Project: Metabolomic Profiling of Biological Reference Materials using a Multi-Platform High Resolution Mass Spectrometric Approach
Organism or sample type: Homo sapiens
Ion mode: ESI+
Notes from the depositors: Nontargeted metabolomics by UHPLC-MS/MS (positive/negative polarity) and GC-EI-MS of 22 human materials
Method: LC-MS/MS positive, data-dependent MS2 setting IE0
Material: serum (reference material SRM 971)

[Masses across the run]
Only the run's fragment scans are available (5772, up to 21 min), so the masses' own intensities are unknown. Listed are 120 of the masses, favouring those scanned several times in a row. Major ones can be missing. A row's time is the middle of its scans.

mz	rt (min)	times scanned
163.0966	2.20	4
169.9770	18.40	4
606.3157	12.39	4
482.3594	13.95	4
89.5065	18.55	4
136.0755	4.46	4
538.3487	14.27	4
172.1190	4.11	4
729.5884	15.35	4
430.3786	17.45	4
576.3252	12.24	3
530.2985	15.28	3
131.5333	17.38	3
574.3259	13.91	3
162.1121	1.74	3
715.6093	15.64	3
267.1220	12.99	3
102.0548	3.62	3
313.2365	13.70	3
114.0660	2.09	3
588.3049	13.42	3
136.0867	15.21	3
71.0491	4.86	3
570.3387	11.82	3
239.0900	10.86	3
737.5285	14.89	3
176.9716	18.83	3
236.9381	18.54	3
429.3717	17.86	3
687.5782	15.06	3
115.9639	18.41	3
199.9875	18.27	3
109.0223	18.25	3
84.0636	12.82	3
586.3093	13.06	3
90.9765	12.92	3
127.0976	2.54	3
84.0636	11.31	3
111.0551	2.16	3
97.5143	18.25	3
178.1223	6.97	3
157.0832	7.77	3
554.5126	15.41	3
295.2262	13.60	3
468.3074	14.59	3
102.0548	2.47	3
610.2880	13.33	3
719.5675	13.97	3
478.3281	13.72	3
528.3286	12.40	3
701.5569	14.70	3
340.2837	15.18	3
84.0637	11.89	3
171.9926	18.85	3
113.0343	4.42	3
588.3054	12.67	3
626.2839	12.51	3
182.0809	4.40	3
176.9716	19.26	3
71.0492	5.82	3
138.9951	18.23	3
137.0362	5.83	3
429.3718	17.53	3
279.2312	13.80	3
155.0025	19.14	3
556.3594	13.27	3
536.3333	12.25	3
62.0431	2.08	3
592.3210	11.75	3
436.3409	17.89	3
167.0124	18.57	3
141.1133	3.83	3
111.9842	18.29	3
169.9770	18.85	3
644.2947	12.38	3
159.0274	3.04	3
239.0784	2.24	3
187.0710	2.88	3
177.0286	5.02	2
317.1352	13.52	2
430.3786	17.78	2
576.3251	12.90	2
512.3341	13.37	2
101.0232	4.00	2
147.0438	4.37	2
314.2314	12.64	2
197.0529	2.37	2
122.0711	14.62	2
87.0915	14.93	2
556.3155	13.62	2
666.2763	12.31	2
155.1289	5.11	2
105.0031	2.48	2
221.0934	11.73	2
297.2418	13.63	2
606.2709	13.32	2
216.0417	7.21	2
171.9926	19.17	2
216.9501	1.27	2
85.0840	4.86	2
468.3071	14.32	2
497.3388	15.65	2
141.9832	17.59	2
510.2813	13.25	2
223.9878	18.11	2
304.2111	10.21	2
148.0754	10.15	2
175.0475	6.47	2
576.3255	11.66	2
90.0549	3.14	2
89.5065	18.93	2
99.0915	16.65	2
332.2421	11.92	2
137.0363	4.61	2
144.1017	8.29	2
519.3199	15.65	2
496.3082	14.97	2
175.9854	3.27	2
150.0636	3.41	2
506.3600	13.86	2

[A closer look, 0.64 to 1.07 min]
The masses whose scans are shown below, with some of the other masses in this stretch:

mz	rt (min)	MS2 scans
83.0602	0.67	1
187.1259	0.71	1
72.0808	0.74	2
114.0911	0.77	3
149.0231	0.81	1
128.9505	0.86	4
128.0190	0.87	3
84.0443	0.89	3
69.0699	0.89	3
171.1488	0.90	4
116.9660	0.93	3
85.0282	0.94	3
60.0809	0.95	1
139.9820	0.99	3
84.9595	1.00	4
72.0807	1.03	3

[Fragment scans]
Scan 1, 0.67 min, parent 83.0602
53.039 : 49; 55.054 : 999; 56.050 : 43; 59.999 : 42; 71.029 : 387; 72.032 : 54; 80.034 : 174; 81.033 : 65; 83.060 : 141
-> Ion C4H7N2+, likely [M+H]+ of C4H6N2; structure open.

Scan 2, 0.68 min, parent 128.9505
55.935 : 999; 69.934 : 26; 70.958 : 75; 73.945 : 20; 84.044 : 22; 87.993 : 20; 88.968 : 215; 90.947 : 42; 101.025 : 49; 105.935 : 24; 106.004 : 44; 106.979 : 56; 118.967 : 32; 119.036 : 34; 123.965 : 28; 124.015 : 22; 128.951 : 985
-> Likely inorganic or metal-containing ion.

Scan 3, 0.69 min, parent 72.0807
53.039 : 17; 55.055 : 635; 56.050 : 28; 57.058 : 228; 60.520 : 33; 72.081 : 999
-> Ion C4H10N+, likely [M+H]+ of C4H9N; structure open.
Peak formulas, by exact mass:
72.081 = C4H10N+ precursor
56.050 = C3H6N+ loss of CH4
55.055 = C4H7+ loss of NH3
Ranked candidates:
Pyrrolidine, C1CCNC1 as [M+H]+: 0.25
1-amino-2-methylpropan-2-ol, CC(C)(O)CN as [M+H-H2O]+: 0.05
something else: 0.70

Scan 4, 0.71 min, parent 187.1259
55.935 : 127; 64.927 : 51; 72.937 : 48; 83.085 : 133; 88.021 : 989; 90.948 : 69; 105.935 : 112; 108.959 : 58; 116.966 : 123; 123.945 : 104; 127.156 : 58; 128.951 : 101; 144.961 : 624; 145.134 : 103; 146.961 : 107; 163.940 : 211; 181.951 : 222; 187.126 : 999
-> Ion formula probably C9H19N2S+. The call may need more than this one scan.

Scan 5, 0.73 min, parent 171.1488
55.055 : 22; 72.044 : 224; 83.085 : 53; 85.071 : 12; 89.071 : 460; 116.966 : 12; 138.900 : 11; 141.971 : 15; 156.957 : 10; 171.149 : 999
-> Ion C9H19N2O+, likely [M+H]+ of C9H18N2O; structure open.
Peak formulas, by exact mass:
171.149 = C9H19N2O+ precursor
89.071 = C3H9N2O+ loss of C6H10
83.085 = C6H11+ loss of C3H8N2O
72.044 = C3H6NO+ loss of C6H13N
55.055 = C4H7+ loss of C5H12N2O
Ranked candidates for C9H18N2O [M+H]+:
3-Cyclohexyl-1,1-dimethylurea, CN(C)C(=O)NC1CCCCC1: 0.28
something else: 0.72

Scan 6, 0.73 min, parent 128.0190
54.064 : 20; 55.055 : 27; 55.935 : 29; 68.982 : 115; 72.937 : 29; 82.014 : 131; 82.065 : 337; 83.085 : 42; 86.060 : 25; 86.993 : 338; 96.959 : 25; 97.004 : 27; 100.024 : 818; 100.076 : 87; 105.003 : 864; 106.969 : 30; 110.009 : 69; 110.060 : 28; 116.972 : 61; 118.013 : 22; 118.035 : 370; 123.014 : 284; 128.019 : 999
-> Reads as magnesium adduct ion (MgC3H6NO3+).

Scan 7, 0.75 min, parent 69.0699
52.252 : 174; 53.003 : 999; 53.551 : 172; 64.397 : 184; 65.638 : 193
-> Ion formula probably C5H9+. A better scan would help confirm this.

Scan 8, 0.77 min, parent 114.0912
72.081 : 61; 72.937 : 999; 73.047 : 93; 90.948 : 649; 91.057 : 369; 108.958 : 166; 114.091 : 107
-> The ion is C6H12NO+. This ion alone may not settle the call. Some main peaks are unassigned, so the spectrum may be mixed.

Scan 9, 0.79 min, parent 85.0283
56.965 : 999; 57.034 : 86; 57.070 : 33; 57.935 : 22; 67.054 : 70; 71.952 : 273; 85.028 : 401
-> Ion C4H5O2+, likely [M+H]+ of C4H4O2; structure open. Some main peaks are unassigned, so the spectrum may be mixed.

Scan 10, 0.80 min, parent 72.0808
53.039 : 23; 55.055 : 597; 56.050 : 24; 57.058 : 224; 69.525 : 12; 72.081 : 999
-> Ion C4H10N+, likely [M+H]+ of C4H9N; structure open.
Peak formulas, by exact mass:
72.081 = C4H10N+ precursor
55.055 = C4H7+ loss of NH3
Ranked candidates:
Pyrrolidine, C1CCNC1 as [M+H]+: 0.25
1-amino-2-methylpropan-2-ol, CC(C)(O)CN as [M+H-H2O]+: 0.05
something else: 0.70

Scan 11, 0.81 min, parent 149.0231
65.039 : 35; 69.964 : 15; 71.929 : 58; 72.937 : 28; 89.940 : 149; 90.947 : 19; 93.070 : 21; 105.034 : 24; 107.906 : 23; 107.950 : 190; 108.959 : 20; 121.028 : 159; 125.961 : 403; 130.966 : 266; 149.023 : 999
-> Likely inorganic or metal-containing ion.

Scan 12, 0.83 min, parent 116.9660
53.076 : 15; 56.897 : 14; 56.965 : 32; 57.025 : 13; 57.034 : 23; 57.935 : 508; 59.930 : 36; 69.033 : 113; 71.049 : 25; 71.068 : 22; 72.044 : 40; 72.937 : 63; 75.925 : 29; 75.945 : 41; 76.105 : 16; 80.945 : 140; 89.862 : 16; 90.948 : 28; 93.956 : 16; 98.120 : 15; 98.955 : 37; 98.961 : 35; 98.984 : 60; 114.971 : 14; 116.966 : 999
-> Likely inorganic or metal-containing ion.

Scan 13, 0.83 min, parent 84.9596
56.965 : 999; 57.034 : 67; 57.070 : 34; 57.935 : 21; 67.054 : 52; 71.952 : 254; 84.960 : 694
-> Precursor loses CO to 56.965.

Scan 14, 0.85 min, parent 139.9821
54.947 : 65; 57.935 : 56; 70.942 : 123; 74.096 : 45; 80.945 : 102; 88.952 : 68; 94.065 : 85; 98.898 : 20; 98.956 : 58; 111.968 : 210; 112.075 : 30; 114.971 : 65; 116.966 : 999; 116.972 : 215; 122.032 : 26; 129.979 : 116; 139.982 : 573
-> Likely inorganic or metal-containing ion.

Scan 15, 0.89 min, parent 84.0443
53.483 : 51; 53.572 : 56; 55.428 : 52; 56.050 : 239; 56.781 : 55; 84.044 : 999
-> Ion C4H6NO+, likely [M+H]+ of C4H5NO; structure open. A better scan would help confirm this.
Peak formulas, by exact mass:
84.044 = C4H6NO+ precursor
56.050 = C3H6N+ loss of CO
Ranked candidates for C4H5NO [M+H]+:
3-methylideneazetidin-2-one, C=C1CNC1=O: 0.07
allyl isocyanate, C=CCN=C=O: 0.04
3-ethenylaziridin-2-one, C=CC1NC1=O: 0.03
something else: 0.86

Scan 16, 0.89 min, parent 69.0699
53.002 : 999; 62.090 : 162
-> Ion formula probably C5H9+. A better scan would help confirm this.

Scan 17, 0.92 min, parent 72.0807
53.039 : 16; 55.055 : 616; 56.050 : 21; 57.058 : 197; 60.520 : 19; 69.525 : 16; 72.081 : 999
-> The ion is C4H10N+.
Peak formulas, by exact mass:
72.081 = C4H10N+ precursor
55.055 = C4H7+ loss of NH3

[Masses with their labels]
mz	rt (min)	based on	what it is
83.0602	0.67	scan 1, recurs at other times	probably C4H6N2 [M+H]+ (perhaps background, or a peak's tail)
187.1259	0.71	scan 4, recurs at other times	tentatively C9H19N2S+ (perhaps background, or a peak's tail)
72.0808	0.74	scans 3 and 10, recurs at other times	probably C4H9N [M+H]+ (perhaps background, or a peak's tail)
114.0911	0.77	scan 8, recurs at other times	probably C6H12NO+ (the spectrum may be mixed) (perhaps background, or a peak's tail)
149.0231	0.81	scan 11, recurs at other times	probably an inorganic or metal-containing ion (perhaps background, or a peak's tail)
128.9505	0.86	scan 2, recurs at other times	probably an inorganic or metal-containing ion (perhaps background, or a peak's tail)
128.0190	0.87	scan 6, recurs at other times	probably a magnesium adduct ion (perhaps background, or a peak's tail)
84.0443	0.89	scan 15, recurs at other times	probably C4H5NO [M+H]+ (perhaps background, or a peak's tail)
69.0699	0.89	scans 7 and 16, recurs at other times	tentatively C5H9+ (perhaps background, or a peak's tail)
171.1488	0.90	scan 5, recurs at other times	probably C9H18N2O [M+H]+ (perhaps background, or a peak's tail)
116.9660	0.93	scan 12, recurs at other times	probably an inorganic or metal-containing ion (perhaps background, or a peak's tail)
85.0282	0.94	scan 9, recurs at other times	probably C4H4O2 [M+H]+ (the spectrum may be mixed) (perhaps background, or a peak's tail)
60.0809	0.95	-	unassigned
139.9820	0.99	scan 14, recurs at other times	probably an inorganic or metal-containing ion (perhaps background, or a peak's tail)
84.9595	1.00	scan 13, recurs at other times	unassigned (perhaps background, or a peak's tail)
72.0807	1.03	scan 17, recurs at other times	C4H10N+ (perhaps background, or a peak's tail)